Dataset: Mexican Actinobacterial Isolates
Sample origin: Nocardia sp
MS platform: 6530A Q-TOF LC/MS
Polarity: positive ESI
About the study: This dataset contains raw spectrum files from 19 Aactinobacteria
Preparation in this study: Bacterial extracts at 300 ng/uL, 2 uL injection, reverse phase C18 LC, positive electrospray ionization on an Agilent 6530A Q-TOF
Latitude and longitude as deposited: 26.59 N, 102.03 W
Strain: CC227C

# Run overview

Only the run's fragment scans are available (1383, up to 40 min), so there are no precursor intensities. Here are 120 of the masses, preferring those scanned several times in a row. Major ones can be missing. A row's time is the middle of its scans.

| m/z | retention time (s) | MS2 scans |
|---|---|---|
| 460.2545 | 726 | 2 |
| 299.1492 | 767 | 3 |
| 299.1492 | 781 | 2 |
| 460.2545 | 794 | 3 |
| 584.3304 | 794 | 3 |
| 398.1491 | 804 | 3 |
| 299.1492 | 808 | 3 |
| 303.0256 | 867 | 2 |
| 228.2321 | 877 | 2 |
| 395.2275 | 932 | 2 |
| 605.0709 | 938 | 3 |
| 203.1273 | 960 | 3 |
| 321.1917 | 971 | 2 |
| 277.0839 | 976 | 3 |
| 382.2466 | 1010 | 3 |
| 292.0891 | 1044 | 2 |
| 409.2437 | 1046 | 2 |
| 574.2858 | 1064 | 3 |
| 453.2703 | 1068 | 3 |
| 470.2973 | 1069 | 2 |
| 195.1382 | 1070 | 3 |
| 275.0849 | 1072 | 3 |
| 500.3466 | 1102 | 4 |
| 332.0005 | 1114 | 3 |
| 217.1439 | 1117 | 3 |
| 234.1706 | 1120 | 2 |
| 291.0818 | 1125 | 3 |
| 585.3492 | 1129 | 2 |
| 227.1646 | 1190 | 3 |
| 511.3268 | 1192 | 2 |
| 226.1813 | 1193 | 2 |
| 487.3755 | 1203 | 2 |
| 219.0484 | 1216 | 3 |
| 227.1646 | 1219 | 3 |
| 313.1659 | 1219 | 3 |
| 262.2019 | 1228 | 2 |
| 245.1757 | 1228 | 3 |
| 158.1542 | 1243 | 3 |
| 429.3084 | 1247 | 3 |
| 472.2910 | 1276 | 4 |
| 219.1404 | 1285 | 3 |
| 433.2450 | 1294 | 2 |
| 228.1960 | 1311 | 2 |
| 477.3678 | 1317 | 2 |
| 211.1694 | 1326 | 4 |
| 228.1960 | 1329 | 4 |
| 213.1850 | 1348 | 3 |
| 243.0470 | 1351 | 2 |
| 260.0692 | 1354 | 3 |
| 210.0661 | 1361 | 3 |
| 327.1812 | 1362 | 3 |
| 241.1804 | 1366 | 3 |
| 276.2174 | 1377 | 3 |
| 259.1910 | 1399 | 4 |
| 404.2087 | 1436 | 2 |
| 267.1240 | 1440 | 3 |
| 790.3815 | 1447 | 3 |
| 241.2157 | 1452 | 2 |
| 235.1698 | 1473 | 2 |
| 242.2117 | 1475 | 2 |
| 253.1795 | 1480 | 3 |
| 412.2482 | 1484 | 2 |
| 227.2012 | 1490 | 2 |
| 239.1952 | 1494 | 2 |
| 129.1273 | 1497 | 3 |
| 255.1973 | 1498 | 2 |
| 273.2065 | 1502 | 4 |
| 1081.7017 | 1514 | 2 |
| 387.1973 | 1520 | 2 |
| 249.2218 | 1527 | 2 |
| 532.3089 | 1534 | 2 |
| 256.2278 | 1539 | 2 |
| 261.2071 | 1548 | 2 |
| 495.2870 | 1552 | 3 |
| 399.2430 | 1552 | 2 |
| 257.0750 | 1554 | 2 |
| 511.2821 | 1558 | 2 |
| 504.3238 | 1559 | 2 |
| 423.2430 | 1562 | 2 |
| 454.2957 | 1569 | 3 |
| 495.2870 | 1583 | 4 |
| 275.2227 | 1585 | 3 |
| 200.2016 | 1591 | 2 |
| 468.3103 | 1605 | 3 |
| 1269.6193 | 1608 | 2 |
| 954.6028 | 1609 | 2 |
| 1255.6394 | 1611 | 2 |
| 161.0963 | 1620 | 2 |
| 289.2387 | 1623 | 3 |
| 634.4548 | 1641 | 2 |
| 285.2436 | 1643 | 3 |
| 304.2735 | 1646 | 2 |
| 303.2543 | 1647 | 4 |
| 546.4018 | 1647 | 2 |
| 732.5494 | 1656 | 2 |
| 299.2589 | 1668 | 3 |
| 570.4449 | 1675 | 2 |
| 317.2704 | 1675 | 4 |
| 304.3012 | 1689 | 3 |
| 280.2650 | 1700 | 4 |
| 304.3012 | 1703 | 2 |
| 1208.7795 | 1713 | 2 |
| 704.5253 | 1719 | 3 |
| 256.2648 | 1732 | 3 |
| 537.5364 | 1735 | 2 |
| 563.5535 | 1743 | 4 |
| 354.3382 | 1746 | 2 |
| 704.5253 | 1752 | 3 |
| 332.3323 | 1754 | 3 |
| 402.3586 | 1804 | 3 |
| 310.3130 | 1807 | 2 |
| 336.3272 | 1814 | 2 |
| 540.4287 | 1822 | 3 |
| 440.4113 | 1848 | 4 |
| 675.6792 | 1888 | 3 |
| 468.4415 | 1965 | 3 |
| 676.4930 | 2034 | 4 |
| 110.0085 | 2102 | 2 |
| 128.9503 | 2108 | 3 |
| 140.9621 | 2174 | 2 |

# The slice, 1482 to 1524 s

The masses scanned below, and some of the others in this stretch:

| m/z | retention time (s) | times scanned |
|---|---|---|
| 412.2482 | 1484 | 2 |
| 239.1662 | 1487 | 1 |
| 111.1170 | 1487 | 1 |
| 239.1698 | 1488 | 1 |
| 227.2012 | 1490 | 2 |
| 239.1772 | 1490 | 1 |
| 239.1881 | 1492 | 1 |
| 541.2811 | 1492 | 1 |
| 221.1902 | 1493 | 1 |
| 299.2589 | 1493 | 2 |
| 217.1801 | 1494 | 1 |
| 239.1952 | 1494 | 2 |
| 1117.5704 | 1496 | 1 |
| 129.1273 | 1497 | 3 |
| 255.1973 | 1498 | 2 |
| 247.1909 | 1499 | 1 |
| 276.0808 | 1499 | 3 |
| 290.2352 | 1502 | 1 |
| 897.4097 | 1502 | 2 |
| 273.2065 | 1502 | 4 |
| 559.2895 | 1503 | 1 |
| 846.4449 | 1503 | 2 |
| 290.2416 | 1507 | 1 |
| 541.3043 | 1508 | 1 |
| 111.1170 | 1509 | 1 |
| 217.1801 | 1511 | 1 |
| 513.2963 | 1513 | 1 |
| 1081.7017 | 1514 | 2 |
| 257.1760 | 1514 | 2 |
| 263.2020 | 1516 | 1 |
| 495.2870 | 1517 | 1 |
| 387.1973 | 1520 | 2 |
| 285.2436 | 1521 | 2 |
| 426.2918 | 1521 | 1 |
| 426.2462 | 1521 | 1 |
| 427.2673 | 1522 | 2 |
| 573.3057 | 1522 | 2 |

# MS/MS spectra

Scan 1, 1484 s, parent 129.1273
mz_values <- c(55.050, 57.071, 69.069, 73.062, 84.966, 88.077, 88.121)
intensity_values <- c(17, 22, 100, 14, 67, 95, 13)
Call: C8H17O+; most likely C8H16O as [M+H]+. No structure assigned. Some main peaks are unassigned, so the spectrum may be mixed.

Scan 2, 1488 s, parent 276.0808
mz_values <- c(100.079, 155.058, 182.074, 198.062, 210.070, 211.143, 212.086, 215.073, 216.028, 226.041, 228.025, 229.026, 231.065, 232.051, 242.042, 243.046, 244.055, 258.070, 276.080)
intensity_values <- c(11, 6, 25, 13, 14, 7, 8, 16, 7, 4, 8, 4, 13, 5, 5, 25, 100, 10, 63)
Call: Tentative: Collismycin A (C13H13N3O2S, [M+H]+), COc1cc(-c2ccccn2)nc(C=NO)c1SC, or a close isomer. Compound class: Pyridines and derivatives.
Fragment ions:
210.070 = C9H12N3OS+ loss of C4H2O
244.055 = C12H10N3OS+ loss of CH4O
258.070 = C13H12N3OS+ loss of H2O
276.080 = precursor

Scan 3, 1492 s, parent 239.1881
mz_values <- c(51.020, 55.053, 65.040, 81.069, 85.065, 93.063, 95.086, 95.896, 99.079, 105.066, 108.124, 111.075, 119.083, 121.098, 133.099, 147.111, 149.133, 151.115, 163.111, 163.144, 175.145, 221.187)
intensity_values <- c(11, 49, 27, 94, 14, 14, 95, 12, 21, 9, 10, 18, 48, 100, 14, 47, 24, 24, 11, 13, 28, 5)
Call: No annotation.

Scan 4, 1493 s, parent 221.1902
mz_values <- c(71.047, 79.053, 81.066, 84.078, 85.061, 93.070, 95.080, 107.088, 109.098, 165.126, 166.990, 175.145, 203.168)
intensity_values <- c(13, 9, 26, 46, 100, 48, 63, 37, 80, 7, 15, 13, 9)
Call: Ion formula C15H25O+; adduct and structure open. Some main peaks are unassigned, so the spectrum may be mixed.

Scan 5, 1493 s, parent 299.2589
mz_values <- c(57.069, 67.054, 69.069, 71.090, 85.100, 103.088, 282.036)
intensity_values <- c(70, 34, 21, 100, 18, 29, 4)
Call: Ion formula C18H35O3+; adduct and structure open.
Fragment ions:
57.069 = C4H9+
67.054 = C5H7+
69.069 = C5H9+
85.100 = C6H13+

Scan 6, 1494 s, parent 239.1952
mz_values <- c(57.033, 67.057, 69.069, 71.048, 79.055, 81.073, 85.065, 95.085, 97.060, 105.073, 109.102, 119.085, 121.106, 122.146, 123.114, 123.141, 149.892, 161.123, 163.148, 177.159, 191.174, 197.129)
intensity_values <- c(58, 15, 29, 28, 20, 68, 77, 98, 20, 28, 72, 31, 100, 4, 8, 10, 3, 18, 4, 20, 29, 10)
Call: Not annotated.

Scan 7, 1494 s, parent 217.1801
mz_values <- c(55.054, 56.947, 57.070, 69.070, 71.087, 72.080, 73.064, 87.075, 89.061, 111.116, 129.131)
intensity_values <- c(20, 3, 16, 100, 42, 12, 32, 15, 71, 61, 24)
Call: C12H25O3+; most likely C12H24O3 as [M+H]+. No structure assigned.
Fragment ions:
55.054 = C4H7+
57.070 = C4H9+
69.070 = C5H9+
71.087 = C5H11+
73.064 = C4H9O+
111.116 = C8H15+
Ranked candidates for C12H24O3 [M+H]+:
CC(C)C(=O)OCC(C)(C)C(O)C(C)C 0.28
(1-hydroxy-2,2,4-trimethylpentan-3-yl) 2-methylpropanoate, CC(C)C(=O)OC(C(C)C)C(C)(C)CO 0.07
3-hydroxy-2,4,4-trimethylpentyl 2-methylpropanoate, CC(C)C(=O)OCC(C)C(O)C(C)(C)C 0.03
CC(C)C(=O)OC(C(C)CO)C(C)(C)C 0.03
other 0.59

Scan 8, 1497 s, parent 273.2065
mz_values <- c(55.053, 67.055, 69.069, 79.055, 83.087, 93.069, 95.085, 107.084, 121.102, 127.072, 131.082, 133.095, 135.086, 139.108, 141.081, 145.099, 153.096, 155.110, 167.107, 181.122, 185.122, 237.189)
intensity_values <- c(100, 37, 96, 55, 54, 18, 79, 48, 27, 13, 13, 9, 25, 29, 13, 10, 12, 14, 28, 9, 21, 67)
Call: Tentative composition C15H29O4+.
Fragment ions:
55.053 = C4H7+
67.055 = C5H7+
69.069 = C5H9+
79.055 = C6H7+
83.087 = C6H11+
93.069 = C7H9+
95.085 = C7H11+
107.084 = C8H11+
121.102 = C9H13+
Ranked candidates for C15H28O4 [M+H]+:
14-methoxy-14-oxotetradecanoic acid, COC(=O)CCCCCCCCCCCCC(=O)O 0.14
other 0.86

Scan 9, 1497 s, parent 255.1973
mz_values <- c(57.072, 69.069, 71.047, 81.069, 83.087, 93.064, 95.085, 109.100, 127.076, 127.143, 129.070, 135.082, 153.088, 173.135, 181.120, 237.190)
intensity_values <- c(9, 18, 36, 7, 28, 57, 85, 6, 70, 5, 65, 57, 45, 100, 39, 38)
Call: Tentative composition C15H27O3+. A better scan would help confirm this.
Fragment ions:
57.072 = C4H9+
69.069 = C5H9+
71.047 = C4H7O+
81.069 = C6H9+
83.087 = C6H11+
95.085 = C7H11+
109.100 = C8H13+
127.076 = C7H11O2+
129.070 = C10H9+
135.082 = C9H11O+

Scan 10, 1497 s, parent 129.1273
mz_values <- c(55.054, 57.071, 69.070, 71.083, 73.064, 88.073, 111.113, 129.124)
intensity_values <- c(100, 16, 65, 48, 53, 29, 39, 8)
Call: Ion formula C8H17O+; adduct and structure open.
Fragment ions:
55.054 = C4H7+ loss of C4H10O
57.071 = C4H9+ loss of C4H8O
69.070 = C5H9+ loss of C3H8O
73.064 = C4H9O+ loss of C4H8

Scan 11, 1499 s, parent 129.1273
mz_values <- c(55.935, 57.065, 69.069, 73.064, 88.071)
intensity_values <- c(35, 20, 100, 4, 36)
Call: C8H17O+; most likely C8H16O as [M+H]+. No structure assigned.
Fragment ions:
69.069 = C5H9+ loss of C3H8O
73.064 = C4H9O+ loss of C4H8
Ranked candidates for C8H16O [M+H]+:
Octanal, CCCCCCCC=O 0.18
2-Ethylhexanal, CCCCC(C=O)CC 0.08
octan-3-one, CCCCCC(=O)CC 0.07
6-Methylheptan-2-one, CC(=O)CCCC(C)C 0.06
2-methyl-3-heptanone, CCCCC(=O)C(C)C 0.05
other 0.56

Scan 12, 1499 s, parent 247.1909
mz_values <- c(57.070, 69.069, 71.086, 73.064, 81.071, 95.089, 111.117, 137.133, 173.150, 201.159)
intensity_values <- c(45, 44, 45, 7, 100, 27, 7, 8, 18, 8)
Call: Tentatively the lipid MG 10:0 (C13H26O4, [M+H]+).
Fragment ions:
57.070 = C4H9+
69.069 = C5H9+
71.086 = C5H11+
73.064 = C4H9O+
81.071 = C6H9+
111.117 = C8H15+
137.133 = C10H17+

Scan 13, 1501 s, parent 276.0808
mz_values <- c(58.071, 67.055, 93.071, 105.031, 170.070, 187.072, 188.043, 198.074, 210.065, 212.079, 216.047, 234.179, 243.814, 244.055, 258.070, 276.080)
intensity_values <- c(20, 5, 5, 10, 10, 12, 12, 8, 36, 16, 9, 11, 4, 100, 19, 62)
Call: [M+H]+ of C13H13N3O2S, probably Collismycin A, COc1cc(-c2ccccn2)nc(C=NO)c1SC.
Fragment ions:
67.055 = C5H7+
93.071 = C7H9+
170.070 = C10H8N3+
210.065 = C12H8N3O+
212.079 = C12H10N3O+ loss of CH4OS
216.047 = C12H10NOS+ loss of CH4N2O
244.055 = C12H10N3OS+ loss of CH4O
258.070 = C13H12N3OS+ loss of H2O
276.080 = precursor
Ranked candidates for C13H13N3O2S [M+H]+:
Collismycin A, COc1cc(-c2ccccn2)nc(C=NO)c1SC 0.81
other 0.19

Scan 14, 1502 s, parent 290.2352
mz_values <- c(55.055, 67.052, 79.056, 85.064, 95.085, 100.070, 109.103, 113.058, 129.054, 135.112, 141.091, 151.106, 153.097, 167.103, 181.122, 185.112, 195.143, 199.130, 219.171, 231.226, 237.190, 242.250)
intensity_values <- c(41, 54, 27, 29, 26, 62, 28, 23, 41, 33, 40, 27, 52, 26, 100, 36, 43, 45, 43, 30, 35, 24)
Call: Small ions: 79.056 C6H7+, 55.055 C4H7+.

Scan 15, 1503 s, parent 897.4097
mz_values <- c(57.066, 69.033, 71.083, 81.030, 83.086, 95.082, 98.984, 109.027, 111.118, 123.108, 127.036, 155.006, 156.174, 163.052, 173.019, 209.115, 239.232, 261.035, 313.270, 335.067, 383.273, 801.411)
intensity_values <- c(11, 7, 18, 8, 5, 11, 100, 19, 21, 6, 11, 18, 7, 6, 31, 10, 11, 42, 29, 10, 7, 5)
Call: Small ions: 156.174 C10H22N+, 111.118 C8H15+, 83.086 C6H11+.

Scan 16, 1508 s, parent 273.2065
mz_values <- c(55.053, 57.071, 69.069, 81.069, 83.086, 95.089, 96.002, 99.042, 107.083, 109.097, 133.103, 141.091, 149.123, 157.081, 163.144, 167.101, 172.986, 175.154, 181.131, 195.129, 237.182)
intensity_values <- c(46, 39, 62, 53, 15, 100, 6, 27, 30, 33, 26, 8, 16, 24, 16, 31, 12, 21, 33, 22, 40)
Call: Tentative composition C15H29O4+. A better scan would help confirm this. Some main peaks are unassigned, so the spectrum may be mixed.

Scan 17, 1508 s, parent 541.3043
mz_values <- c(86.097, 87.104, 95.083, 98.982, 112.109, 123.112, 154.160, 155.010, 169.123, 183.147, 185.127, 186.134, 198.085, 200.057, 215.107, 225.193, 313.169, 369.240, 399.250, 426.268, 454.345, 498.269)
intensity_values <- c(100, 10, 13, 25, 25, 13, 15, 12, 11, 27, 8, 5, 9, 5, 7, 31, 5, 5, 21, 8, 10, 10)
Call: Small ions: 154.160 C10H20N+, 86.097 C5H12N+. Commonly read as 86.097 (leucine or isoleucine immonium), though other structures fit.

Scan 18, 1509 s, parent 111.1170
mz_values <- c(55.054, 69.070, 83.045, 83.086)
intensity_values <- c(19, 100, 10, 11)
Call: Ion formula C8H15+; adduct and structure open.
Fragment ions:
55.054 = C4H7+ loss of C4H8
69.070 = C5H9+ loss of C3H6
83.086 = C6H11+ loss of C2H4

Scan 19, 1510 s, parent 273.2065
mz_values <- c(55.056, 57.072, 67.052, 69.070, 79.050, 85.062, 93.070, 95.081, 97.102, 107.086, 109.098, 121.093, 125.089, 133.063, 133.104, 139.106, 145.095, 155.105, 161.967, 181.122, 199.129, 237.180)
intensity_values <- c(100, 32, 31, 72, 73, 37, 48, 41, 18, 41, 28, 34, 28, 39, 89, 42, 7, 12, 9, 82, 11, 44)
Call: Small ions: 97.102 C7H13+, 69.070 C5H9+, 55.056 C4H7+.

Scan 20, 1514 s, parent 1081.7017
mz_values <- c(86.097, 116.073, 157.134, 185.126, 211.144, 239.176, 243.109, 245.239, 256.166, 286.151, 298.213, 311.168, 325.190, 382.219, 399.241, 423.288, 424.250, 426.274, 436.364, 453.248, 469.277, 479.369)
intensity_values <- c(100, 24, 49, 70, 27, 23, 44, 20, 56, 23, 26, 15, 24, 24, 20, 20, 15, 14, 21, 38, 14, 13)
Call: Small ions: 86.097 C5H12N+. Commonly read as 86.097 (leucine or isoleucine immonium), though other structures fit.

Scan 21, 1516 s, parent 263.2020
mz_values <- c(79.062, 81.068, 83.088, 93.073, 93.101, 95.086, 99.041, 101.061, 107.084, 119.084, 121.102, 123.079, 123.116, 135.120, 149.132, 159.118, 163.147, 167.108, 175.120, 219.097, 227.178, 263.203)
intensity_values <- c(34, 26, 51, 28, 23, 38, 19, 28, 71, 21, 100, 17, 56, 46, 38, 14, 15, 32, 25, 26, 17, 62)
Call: Ion formula C17H27O2+; adduct and structure open.
Fragment ions:
81.068 = C6H9+
95.086 = C7H11+
101.061 = C5H9O2+
107.084 = C8H11+
119.084 = C9H11+
121.102 = C9H13+
123.079 = C8H11O+
123.116 = C9H15+
149.132 = C11H17+
159.118 = C12H15+
163.147 = C12H19+
167.108 = C10H15O2+ loss of C7H12
227.178 = C17H23+ loss of 2 H2O
263.203 = precursor

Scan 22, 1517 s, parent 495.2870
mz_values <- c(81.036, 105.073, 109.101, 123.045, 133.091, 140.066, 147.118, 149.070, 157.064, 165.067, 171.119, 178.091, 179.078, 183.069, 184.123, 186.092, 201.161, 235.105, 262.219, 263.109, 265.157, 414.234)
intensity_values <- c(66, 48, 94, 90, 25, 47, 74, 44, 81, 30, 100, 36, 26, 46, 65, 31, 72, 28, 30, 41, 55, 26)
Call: Candidate ion formulas, none certain: C26H43N2O5S+ 0.10.

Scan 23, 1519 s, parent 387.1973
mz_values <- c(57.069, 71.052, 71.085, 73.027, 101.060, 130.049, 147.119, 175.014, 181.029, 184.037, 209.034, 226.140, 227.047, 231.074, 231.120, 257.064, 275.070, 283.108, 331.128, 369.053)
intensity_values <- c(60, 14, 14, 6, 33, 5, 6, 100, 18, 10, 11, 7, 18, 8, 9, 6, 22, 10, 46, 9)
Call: Tentative composition C21H27N2O5+.
Fragment ions:
57.069 = C4H9+
71.085 = C5H11+
73.027 = C3H5O2+
101.060 = C5H9O2+
130.049 = C5H8NO3+
227.047 = C12H7N2O3+
231.074 = C12H11N2O3+
283.108 = C16H15N2O3+
331.128 = C17H19N2O5+ loss of C4H8

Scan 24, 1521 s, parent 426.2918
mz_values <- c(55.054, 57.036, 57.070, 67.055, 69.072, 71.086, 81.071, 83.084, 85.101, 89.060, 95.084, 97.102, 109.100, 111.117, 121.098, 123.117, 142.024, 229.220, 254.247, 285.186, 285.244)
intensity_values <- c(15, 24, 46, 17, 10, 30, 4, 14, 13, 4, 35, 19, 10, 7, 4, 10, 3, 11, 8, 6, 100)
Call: Small ions: 111.117 C8H15+, 97.102 C7H13+, 85.101 C6H13+, 83.084 C6H11+, 71.086 C5H11+, 67.055 C5H7+, 57.070 C4H9+, 55.054 C4H7+.

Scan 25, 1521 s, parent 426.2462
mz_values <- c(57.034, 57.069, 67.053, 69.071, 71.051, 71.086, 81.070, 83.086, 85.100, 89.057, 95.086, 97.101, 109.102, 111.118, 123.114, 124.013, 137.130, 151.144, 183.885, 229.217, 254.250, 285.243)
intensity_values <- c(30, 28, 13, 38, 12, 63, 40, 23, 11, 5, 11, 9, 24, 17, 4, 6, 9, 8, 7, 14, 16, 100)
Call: Small ions: 111.118 C8H15+, 109.102 C8H13+, 97.101 C7H13+, 85.100 C6H13+, 83.086 C6H11+, 71.086 C5H11+, 69.071 C5H9+, 57.069 C4H9+, 57.034 C3H5O+. Candidate ion formulas, none certain: C22H36NO7+ 0.24; C20H37NNaO7+ 0.12.

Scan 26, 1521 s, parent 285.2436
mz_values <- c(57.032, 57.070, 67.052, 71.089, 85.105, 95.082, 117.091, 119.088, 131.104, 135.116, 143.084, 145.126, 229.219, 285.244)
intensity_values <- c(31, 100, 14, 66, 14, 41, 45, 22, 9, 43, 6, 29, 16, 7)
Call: Ion formula C17H33O3+; adduct and structure open.
Fragment ions:
57.032 = C3H5O+
57.070 = C4H9+
117.091 = C6H13O2+
135.116 = C10H15+
285.244 = precursor

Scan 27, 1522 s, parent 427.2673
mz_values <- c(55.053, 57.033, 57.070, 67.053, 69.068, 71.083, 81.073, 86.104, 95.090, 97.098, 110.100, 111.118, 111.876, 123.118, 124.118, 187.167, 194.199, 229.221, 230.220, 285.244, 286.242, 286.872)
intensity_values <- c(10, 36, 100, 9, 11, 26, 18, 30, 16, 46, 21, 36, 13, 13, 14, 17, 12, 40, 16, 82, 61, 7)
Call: Small ions: 123.118 C9H15+, 111.118 C8H15+, 69.068 C5H9+, 57.070 C4H9+, 57.033 C3H5O+, 55.053 C4H7+.

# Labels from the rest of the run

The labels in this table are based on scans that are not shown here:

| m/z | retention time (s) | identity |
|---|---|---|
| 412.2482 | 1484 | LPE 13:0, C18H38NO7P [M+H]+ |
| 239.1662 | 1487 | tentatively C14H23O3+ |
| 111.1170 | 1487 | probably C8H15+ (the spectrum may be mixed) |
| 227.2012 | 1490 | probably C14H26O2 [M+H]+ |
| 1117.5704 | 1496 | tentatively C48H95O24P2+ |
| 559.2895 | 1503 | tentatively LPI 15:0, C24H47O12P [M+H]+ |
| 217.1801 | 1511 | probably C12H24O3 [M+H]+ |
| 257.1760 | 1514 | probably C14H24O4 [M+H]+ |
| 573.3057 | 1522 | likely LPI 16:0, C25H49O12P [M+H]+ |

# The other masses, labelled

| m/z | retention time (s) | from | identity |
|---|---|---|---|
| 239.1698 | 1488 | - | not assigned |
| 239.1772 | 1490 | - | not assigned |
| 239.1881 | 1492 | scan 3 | not assigned |
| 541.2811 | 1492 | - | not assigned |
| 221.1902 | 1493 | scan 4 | probably C15H25O+ (the spectrum may be mixed) |
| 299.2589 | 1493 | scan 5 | C18H35O3+ |
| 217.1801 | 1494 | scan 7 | probably C12H24O3 [M+H]+ |
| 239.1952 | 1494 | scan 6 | not assigned |
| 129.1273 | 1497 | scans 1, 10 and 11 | probably C8H16O [M+H]+ (the spectrum may be mixed) |
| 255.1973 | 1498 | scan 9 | tentatively C15H27O3+ |
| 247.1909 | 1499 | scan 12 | tentatively MG 10:0, C13H26O4 [M+H]+ |
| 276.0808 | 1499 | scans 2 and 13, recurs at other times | likely Collismycin A, C13H13N3O2S [M+H]+ (perhaps background, or a peak's tail) |
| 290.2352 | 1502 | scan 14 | not assigned |
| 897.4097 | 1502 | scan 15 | not assigned |
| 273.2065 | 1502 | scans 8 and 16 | tentatively C15H29O4+ |
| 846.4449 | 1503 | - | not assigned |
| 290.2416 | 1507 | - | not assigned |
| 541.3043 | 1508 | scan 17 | not assigned |
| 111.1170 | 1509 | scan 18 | C8H15+ |
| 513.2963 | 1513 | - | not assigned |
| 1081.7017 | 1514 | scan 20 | not assigned |
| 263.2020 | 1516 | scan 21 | C17H27O2+ |
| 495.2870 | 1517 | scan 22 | not assigned |
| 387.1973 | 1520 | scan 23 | tentatively C21H27N2O5+ |
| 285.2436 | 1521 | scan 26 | C17H33O3+ |
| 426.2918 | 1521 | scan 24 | not assigned |
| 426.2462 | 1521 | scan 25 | not assigned |
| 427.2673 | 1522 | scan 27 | not assigned |